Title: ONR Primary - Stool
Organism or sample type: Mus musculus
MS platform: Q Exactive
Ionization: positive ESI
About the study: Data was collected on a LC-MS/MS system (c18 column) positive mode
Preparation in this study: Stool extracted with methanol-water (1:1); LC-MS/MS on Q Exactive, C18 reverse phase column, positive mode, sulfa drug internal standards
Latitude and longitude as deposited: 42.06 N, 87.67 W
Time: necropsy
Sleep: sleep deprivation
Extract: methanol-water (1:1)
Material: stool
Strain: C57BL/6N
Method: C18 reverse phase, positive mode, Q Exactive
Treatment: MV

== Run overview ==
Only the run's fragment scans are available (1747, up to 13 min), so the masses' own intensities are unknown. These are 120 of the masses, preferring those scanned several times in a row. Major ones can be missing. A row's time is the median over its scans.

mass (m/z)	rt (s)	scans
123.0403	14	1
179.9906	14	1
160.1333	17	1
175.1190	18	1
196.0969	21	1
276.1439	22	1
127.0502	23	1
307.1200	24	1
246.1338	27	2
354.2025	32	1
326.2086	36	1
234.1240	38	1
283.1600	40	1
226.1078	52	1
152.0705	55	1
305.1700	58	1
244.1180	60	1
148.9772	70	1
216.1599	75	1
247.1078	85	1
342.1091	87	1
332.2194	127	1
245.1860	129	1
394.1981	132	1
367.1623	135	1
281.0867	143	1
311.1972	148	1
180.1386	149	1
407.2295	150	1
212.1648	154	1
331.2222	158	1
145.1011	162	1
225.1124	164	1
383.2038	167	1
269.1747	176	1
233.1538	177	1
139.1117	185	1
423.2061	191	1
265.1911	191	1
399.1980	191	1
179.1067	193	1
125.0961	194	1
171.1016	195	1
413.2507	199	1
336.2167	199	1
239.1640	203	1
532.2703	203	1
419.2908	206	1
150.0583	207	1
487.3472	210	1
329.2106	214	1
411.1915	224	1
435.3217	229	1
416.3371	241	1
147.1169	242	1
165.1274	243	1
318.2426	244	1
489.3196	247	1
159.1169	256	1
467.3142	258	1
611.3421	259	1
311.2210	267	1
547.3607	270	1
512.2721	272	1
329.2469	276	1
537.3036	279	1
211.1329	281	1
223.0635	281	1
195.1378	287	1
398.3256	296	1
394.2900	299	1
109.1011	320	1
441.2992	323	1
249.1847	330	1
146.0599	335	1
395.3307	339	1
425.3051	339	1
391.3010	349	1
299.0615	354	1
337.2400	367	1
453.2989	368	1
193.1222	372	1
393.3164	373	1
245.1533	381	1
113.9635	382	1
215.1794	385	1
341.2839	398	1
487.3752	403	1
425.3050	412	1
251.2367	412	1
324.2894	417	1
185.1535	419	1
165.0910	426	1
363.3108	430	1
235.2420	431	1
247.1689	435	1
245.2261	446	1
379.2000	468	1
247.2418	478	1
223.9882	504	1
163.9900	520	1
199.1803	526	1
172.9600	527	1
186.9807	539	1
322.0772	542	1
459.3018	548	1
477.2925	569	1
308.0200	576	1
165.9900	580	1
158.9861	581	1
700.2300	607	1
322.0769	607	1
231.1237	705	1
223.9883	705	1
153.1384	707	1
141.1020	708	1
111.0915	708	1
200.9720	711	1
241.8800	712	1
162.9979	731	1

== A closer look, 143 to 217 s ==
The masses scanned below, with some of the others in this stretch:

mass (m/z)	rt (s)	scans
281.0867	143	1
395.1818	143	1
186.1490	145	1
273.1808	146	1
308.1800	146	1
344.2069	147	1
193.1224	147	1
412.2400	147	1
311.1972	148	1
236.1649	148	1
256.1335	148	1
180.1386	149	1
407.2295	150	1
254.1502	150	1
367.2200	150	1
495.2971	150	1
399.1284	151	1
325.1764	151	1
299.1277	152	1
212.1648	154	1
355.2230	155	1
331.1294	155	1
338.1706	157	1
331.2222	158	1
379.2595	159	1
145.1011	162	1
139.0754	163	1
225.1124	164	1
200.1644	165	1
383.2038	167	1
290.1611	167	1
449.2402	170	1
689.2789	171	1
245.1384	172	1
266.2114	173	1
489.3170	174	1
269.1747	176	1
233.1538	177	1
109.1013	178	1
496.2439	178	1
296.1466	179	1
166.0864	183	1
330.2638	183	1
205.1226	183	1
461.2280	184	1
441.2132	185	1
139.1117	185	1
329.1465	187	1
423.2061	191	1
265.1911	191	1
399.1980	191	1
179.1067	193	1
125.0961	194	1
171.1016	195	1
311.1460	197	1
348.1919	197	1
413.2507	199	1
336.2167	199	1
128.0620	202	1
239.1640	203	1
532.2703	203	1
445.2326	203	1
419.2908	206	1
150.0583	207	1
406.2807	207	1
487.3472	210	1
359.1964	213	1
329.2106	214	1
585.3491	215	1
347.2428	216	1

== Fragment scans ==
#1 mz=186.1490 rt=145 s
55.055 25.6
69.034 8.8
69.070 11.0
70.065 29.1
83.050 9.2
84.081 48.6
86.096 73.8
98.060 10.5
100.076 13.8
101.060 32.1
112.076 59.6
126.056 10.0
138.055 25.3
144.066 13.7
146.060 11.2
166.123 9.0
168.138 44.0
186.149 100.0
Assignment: Composition C10H20NO2+; not identified further. (p = 0.99).
Fragment ions:
55.055 = C4H7+ (loss of C6H13NO2)
69.034 = C4H5O+ (loss of C6H15NO)
69.070 = C5H9+ (loss of C5H11NO2)
70.065 = C4H8N+ (loss of C6H12O2)
83.050 = C5H7O+ (loss of C5H13NO)
84.081 = C5H10N+ (loss of C5H10O2)
86.096 = C5H12N+ (loss of C5H8O2)
98.060 = C5H8NO+ (loss of C5H12O)
100.076 = C5H10NO+ (loss of C5H10O)
101.060 = C5H9O2+ (loss of C5H11N)
112.076 = C6H10NO+ (loss of C4H10O)
168.138 = C10H18NO+ (loss of H2O)
186.149 = precursor

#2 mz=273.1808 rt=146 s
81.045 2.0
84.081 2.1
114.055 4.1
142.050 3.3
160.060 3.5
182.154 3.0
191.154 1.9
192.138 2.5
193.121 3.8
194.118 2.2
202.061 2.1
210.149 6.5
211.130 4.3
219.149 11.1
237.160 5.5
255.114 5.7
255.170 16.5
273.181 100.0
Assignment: C13H25N2O4+; most likely C13H24N2O4 as [M+H]+. No structure assigned. (p = 0.87).
Fragment ions:
81.045 = C4H5N2+ (loss of C9H20O4)
84.081 = C5H10N+ (loss of C8H15NO4)
114.055 = C5H8NO2+ (loss of C8H17NO2)
142.050 = C6H8NO3+ (loss of C7H17NO)
160.060 = C6H10NO4+ (loss of C7H15N)
182.154 = C11H20NO+ (loss of C2H5NO3)
191.154 = C12H19N2+
192.138 = C12H18NO+
193.121 = C12H17O2+
194.118 = C11H16NO2+
210.149 = C12H20NO2+ (loss of CH5NO2)
219.149 = C13H19N2O+ (loss of 3 H2O)
237.160 = C13H21N2O2+ (loss of 2 H2O)
255.170 = C13H23N2O3+ (loss of H2O)
273.181 = precursor

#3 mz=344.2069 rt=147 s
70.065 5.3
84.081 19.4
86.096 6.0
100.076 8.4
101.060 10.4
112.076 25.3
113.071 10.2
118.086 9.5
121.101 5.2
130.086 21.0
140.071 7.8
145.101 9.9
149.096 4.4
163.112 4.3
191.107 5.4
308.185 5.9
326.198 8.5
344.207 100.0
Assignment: Level 4: C17H29NO6 | [M+H]+.
Fragment ions:
70.065 = C4H8N+
84.081 = C5H10N+
86.096 = C5H12N+
100.076 = C5H10NO+
101.060 = C5H9O2+
112.076 = C6H10NO+
118.086 = C5H12NO2+
121.101 = C9H13+
130.086 = C6H12NO2+
140.071 = C7H10NO2+
145.101 = C11H13+
149.096 = C10H13O+ (loss of C7H17NO5)
163.112 = C11H15O+ (loss of C6H15NO5)
308.185 = C17H26NO4+ (loss of 2 H2O)
344.207 = precursor

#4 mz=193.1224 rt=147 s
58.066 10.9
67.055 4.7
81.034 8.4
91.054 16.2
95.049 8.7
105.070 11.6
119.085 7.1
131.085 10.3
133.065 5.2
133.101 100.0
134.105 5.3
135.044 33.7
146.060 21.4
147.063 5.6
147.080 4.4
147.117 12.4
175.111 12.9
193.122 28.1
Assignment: Composition C12H17O2+; not identified further. (p = 1.00).
Fragment ions:
67.055 = C5H7+ (loss of C7H10O2)
81.034 = C5H5O+ (loss of C7H12O)
91.054 = C7H7+ (loss of C5H10O2)
95.049 = C6H7O+ (loss of C6H10O)
105.070 = C8H9+ (loss of C4H8O2)
119.085 = C9H11+ (loss of C3H6O2)
131.085 = C10H11+ (loss of C2H6O2)
133.065 = C9H9O+ (loss of C3H8O)
133.101 = C10H13+ (loss of C2H4O2)
135.044 = C8H7O2+ (loss of C4H10)
147.080 = C10H11O+ (loss of C2H6O)
147.117 = C11H15+ (loss of CH2O2)
175.111 = C12H15O+ (loss of H2O)
193.122 = precursor

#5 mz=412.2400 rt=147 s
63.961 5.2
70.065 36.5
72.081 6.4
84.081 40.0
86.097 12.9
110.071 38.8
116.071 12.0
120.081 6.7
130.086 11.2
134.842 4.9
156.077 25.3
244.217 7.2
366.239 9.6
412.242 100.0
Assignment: Fragments with one fitting formula: 156.077 C6H10N3O2+, 120.081 C8H10N+, 116.071 C5H10NO2+, 110.071 C5H8N3+, 86.097 C5H12N+, 84.081 C5H10N+, 72.081 C4H10N+, 70.065 C4H8N+. No confident formula. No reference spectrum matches.

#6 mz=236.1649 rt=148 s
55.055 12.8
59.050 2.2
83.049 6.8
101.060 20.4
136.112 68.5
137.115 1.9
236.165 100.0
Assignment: Composition C14H22NO2+; not identified further. (p = 1.00).
Fragment ions:
55.055 = C4H7+ (loss of C10H15NO2)
83.049 = C5H7O+ (loss of C9H15NO)
101.060 = C5H9O2+ (loss of C9H13N)
136.112 = C9H14N+ (loss of C5H8O2)
236.165 = precursor

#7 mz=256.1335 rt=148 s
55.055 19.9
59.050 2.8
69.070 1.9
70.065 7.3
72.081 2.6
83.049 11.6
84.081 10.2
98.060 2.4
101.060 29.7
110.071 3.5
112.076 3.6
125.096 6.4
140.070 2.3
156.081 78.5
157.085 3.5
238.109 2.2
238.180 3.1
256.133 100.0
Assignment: C16H18NO2+; most likely C16H18NO2 as [M]+. No structure assigned. (p = 0.92).
Fragment ions:
55.055 = C4H7+
70.065 = C4H8N+ (loss of C12H10O2)
83.049 = C5H7O+ (loss of C11H11NO)
84.081 = C5H10N+ (loss of C11H8O2)
101.060 = C5H9O2+ (loss of C11H9N)
112.076 = C6H10NO+ (loss of C10H8O)
125.096 = C8H13O+ (loss of C8H5NO)
156.081 = C11H10N+ (loss of C5H8O2)
256.133 = precursor
Candidates for C16H18NO2 [M]+, with the chance of each:
0.18 O=C(O)CCCC[n+]1ccc(-c2ccccc2)cc1 (in silico)
0.03 O=C(O)CCCC[n+]1cccc(-c2ccccc2)c1 (in silico)
0.79 something else

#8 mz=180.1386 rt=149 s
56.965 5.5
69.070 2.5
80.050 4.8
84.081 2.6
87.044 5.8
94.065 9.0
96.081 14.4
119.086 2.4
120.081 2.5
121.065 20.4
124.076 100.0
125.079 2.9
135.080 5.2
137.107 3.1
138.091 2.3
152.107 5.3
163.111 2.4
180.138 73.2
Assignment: Composition C11H18NO+; not identified further. (p = 0.96).
Fragment ions:
80.050 = C5H6N+ (loss of C6H12O)
94.065 = C6H8N+ (loss of C5H10O)
96.081 = C6H10N+ (loss of C5H8O)
121.065 = C8H9O+ (loss of C3H9N)
124.076 = C7H10NO+ (loss of C4H8)
135.080 = C9H11O+ (loss of C2H7N)
152.107 = C9H14NO+ (loss of C2H4)
180.138 = precursor

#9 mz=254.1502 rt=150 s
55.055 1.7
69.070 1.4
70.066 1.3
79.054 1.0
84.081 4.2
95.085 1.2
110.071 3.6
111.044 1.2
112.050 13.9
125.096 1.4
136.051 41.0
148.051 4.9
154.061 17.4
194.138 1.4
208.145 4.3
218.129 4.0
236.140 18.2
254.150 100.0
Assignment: Ion formula probably C12H20N3O3+. (p = 0.70).
Fragment ions:
55.055 = C4H7+ (loss of C8H13N3O3)
84.081 = C5H10N+ (loss of C7H10N2O3)
110.071 = C5H8N3+ (loss of C7H12O3)
112.050 = C4H6N3O+ (loss of C8H14O2)
136.051 = C6H6N3O+ (loss of C6H14O2)
154.061 = C6H8N3O2+ (loss of C6H12O)
208.145 = C11H18N3O+ (loss of CH2O2)
218.129 = C12H16N3O+ (loss of 2 H2O)
236.140 = C12H18N3O2+ (loss of H2O)
254.150 = precursor

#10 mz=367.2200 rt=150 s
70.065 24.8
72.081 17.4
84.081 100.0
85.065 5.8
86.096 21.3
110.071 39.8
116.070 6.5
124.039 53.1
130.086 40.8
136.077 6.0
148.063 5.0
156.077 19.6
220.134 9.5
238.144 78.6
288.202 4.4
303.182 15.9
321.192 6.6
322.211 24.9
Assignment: Fragments with one fitting formula: 156.077 C6H10N3O2+, 130.086 C6H12NO2+, 124.039 C6H6NO2+, 116.070 C5H10NO2+, 110.071 C5H8N3+, 86.096 C5H12N+, 85.065 C5H9O+, 84.081 C5H10N+, 72.081 C4H10N+, 70.065 C4H8N+. No confident formula. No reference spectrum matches.

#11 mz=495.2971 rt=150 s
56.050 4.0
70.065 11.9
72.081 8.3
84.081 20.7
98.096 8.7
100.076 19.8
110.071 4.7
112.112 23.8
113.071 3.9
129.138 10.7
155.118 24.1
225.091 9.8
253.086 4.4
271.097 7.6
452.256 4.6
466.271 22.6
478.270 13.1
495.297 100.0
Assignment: C28H39N4O4+; most likely C28H38N4O4 as [M+H]+. No structure assigned. (p = 0.94).
Fragment ions:
56.050 = C3H6N+
70.065 = C4H8N+
72.081 = C4H10N+
84.081 = C5H10N+
98.096 = C6H12N+
100.076 = C5H10NO+
110.071 = C5H8N3+
112.112 = C7H14N+
113.071 = C5H9N2O+
129.138 = C7H17N2+
155.118 = C8H15N2O+
225.091 = C15H13O2+
253.086 = C16H13O3+
452.256 = C26H34N3O4+ (loss of C2H5N)
466.271 = C27H36N3O4+ (loss of CH3N)
478.270 = C28H36N3O4+ (loss of NH3)
495.297 = precursor
Candidates for C28H38N4O4 [M+H]+, with the chance of each:
0.17 O=C1CC2NCCCNCCCCN(CCCN1)C(=O)CCc1ccc(O)c(c1)Oc1ccc2cc1 (in silico)
0.03 O=C1CC2NCCCNCCCCN(CCCN1)C(=O)C(Cc1ccc(O)cc1)c1cc2ccc1O (in silico)
0.80 something else

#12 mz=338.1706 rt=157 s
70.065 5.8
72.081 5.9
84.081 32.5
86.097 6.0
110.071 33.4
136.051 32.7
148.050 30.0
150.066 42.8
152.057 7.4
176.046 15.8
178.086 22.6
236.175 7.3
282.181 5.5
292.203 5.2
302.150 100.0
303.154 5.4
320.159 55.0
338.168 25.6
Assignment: Composition C16H24N3O5+; not identified further. (p = 0.98).
Fragment ions:
70.065 = C4H8N+
72.081 = C4H10N+
84.081 = C5H10N+
86.097 = C5H12N+
110.071 = C5H8N3+
136.051 = C6H6N3O+
148.050 = C7H6N3O+ (loss of C9H18O4)
150.066 = C7H8N3O+ (loss of C9H16O4)
176.046 = C8H6N3O2+ (loss of C8H18O3)
178.086 = C10H12NO2+ (loss of C6H12N2O3)
236.175 = C13H22N3O+ (loss of C3H2O4)
282.181 = C14H24N3O3+ (loss of C2O2)
302.150 = C16H20N3O3+ (loss of 2 H2O)
320.159 = C16H22N3O4+ (loss of H2O)
338.168 = precursor

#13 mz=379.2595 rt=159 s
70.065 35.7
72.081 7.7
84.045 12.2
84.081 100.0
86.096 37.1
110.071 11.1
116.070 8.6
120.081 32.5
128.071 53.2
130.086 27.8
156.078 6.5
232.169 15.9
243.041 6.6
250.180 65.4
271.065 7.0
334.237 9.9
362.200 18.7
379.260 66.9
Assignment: Fragments with one fitting formula: 130.086 C6H12NO2+, 128.071 C6H10NO2+, 120.081 C8H10N+, 116.070 C5H10NO2+, 110.071 C5H8N3+, 86.096 C5H12N+, 84.081 C5H10N+, 84.045 C4H6NO+, 72.081 C4H10N+, 70.065 C4H8N+. Candidate ion formulas, none certain: C21H35N2O4+ 0.37. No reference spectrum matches.

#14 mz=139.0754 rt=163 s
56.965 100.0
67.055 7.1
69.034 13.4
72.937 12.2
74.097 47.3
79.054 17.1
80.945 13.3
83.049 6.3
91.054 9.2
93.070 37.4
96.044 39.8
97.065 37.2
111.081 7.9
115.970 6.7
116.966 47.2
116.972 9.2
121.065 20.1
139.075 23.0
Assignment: Composition C8H11O2+; not identified further. A better scan would help confirm this. Some main peaks are unassigned, so the spectrum may be mixed.

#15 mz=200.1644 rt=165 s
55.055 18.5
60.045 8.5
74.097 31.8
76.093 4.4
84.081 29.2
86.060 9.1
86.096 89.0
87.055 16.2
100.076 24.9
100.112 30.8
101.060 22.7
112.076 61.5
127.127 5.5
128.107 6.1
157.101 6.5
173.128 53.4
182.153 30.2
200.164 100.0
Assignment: Composition C11H22NO2+; not identified further. (p = 0.99).
Fragment ions:
55.055 = C4H7+ (loss of C7H15NO2)
60.045 = C2H6NO+ (loss of C9H16O)
74.097 = C4H12N+ (loss of C7H10O2)
84.081 = C5H10N+ (loss of C6H12O2)
86.060 = C4H8NO+ (loss of C7H14O)
86.096 = C5H12N+ (loss of C6H10O2)
100.076 = C5H10NO+ (loss of C6H12O)
100.112 = C6H14N+ (loss of C5H8O2)
101.060 = C5H9O2+ (loss of C6H13N)
112.076 = C6H10NO+ (loss of C5H12O)
128.107 = C7H14NO+ (loss of C4H8O)
182.153 = C11H20NO+ (loss of H2O)
200.164 = precursor

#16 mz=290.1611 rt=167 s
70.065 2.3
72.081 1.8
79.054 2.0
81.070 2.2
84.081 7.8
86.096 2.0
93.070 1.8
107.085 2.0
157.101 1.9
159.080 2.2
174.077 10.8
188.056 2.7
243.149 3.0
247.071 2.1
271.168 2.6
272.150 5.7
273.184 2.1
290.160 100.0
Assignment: Ion formula probably C14H20N5O2+. (p = 0.80).
Fragment ions:
70.065 = C4H8N+
72.081 = C4H10N+
79.054 = C6H7+
81.070 = C6H9+
84.081 = C5H10N+
86.096 = C5H12N+
93.070 = C7H9+ (loss of C7H11N5O2)
107.085 = C8H11+ (loss of C6H9N5O2)
159.080 = C11H11O+ (loss of C3H9N5O)
174.077 = C8H8N5+ (loss of C6H12O2)
188.056 = C8H6N5O+ (loss of C6H14O)
272.150 = C14H18N5O+ (loss of H2O)
290.160 = precursor

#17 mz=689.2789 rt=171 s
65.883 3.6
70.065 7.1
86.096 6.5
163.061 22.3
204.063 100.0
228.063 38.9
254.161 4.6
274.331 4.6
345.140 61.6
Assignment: Possibly a dimer of the ion at 345.140. Fragments with one fitting formula: 86.096 C5H12N+, 70.065 C4H8N+. No confident formula. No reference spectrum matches.

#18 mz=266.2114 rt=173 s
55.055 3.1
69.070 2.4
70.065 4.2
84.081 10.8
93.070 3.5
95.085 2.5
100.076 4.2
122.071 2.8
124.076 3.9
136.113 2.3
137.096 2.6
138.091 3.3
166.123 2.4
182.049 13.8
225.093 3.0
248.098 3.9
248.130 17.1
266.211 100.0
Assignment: Ion formula probably C16H28NO2+. This spectrum alone may not be enough to confirm it. (p = 0.75).
Fragment ions:
55.055 = C4H7+
69.070 = C5H9+ (loss of C11H19NO2)
93.070 = C7H9+ (loss of C9H19NO2)
95.085 = C7H11+ (loss of C9H17NO2)
137.096 = C9H13O+ (loss of C7H15NO)
166.123 = C10H16NO+ (loss of C6H12O)
266.211 = precursor

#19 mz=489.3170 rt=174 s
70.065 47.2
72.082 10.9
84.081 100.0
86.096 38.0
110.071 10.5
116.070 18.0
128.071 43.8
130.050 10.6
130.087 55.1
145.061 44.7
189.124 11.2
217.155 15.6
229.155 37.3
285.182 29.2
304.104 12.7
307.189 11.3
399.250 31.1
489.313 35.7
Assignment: Ion formula probably C24H45N2O8+. (p = 0.53).
Fragment ions:
70.065 = C4H8N+
72.082 = C4H10N+
84.081 = C5H10N+
86.096 = C5H12N+
116.070 = C5H10NO2+
128.071 = C6H10NO2+
130.050 = C5H8NO3+
130.087 = C6H12NO2+
145.061 = C5H9N2O3+
189.124 = C8H17N2O3+
217.155 = C10H21N2O3+
229.155 = C11H21N2O3+
285.182 = C14H25N2O4+
304.104 = C12H18NO8+ (loss of C12H27N)
399.250 = C20H35N2O6+ (loss of C4H10O2)
489.313 = precursor

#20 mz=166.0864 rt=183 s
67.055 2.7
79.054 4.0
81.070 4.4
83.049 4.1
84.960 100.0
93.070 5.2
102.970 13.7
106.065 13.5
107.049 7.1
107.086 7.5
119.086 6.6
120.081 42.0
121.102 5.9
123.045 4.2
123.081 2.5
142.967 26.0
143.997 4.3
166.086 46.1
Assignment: Composition C9H12NO2+; not identified further. Some main peaks are unassigned, so the spectrum may be mixed.

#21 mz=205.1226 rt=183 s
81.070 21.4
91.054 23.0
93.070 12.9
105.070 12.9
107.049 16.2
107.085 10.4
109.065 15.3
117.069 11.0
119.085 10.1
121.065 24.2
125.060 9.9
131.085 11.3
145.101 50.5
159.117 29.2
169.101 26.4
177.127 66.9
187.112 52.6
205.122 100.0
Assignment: Precursor loses H2O to 187.112, CO to 177.127, CH2O2 to 159.117, C2H4O2 to 145.101. Fragments with one fitting formula: 159.117 C12H15+, 145.101 C11H13+, 131.085 C10H11+, 125.060 C7H9O2+, 121.065 C8H9O+, 119.085 C9H11+, 117.069 C9H9+, 109.065 C7H9O+, 107.085 C8H11+, 107.049 C7H7O+, 105.070 C8H9+, 93.070 C7H9+, 91.054 C7H7+, 81.070 C6H9+. No confident formula. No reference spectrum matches.

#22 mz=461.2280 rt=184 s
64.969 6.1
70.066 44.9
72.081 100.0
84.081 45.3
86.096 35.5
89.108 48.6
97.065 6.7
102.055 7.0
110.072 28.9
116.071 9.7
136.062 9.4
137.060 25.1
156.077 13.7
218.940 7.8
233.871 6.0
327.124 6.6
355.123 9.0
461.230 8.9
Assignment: Ion formula probably C24H33N2O7+. This ion alone may not settle the call. (p = 0.52).
Fragment ions:
70.066 = C4H8N+
72.081 = C4H10N+
84.081 = C5H10N+
86.096 = C5H12N+
89.108 = C4H13N2+
97.065 = C6H9O+
102.055 = C4H8NO2+
116.071 = C5H10NO2+
137.060 = C8H9O2+
327.124 = C19H19O5+ (loss of C5H14N2O2)
461.230 = precursor

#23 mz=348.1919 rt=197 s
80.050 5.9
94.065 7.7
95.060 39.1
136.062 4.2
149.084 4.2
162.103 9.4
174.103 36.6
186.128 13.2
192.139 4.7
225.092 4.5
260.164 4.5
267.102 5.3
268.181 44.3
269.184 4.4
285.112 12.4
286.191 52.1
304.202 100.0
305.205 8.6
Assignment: Ion C18H26N3O4+; neutral C18H25N3O4, RDBE 8; structure open.
Fragment ions:
80.050 = C5H6N+
94.065 = C6H8N+
95.060 = C5H7N2+
162.103 = C9H12N3+ (loss of C9H14O4)
174.103 = C10H12N3+ (loss of C8H14O4)
186.128 = C13H16N+ (loss of C5H10N2O4)
192.139 = C12H18NO+ (loss of C6H8N2O3)
225.092 = C15H13O2+
260.164 = C16H22NO2+ (loss of C2H4N2O2)
268.181 = C17H22N3+ (loss of CH4O4)
286.191 = C17H24N3O+ (loss of CH2O3)
304.202 = C17H26N3O2+ (loss of CO2)

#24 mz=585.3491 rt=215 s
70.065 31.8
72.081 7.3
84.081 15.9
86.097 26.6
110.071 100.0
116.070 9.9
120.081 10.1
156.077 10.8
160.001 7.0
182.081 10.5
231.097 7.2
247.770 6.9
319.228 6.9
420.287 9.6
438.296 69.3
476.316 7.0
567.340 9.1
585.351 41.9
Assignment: Fragments with one fitting formula: 156.077 C6H10N3O2+, 120.081 C8H10N+, 116.070 C5H10NO2+, 110.071 C5H8N3+, 86.097 C5H12N+, 84.081 C5H10N+, 72.081 C4H10N+, 70.065 C4H8N+. Candidate ion formulas, none certain: C28H49N4O9+ 0.41. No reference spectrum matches.

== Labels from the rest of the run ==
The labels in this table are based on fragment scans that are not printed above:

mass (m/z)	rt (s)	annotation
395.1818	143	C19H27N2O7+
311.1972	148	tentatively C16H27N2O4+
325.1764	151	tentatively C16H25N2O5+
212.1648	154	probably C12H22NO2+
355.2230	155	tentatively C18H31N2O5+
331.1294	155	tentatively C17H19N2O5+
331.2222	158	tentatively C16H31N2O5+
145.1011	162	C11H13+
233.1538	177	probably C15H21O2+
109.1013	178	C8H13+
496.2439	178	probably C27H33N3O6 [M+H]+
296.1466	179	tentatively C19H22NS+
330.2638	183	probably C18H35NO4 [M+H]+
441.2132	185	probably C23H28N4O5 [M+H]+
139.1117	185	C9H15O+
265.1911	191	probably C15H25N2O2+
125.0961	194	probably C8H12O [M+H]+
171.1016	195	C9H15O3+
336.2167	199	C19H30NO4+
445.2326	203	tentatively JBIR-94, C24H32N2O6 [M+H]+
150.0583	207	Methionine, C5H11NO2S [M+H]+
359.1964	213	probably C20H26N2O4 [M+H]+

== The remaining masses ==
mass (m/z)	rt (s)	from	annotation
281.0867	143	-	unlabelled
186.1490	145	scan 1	C10H20NO2+
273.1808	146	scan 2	probably C13H24N2O4 [M+H]+
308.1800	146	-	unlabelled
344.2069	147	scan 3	probably C17H29NO6 [M+H]+
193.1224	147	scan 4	C12H17O2+
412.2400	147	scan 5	unlabelled
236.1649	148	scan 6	C14H22NO2+
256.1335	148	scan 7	probably C16H18NO2 [M]+
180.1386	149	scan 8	C11H18NO+
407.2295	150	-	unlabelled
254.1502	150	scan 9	tentatively C12H20N3O3+
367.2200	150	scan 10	unlabelled
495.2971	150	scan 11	probably C28H38N4O4 [M+H]+
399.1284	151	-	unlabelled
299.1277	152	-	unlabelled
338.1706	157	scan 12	C16H24N3O5+
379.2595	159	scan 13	unlabelled
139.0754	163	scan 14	probably C8H11O2+ (the spectrum may be mixed)
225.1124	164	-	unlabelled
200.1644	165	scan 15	C11H22NO2+
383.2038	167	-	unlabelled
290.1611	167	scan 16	tentatively C14H20N5O2+
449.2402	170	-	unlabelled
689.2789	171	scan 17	unlabelled
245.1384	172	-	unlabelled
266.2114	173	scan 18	tentatively C16H28NO2+
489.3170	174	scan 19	tentatively C24H45N2O8+
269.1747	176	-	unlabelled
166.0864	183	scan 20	probably C9H12NO2+ (the spectrum may be mixed)
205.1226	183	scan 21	unlabelled
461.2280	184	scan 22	tentatively C24H33N2O7+
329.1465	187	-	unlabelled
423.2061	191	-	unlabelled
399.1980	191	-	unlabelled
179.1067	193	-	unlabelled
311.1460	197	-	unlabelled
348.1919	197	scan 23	C18H26N3O4+
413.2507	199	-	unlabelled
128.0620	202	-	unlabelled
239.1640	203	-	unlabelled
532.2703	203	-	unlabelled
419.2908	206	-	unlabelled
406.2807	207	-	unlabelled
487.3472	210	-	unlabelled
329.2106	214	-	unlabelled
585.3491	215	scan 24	unlabelled
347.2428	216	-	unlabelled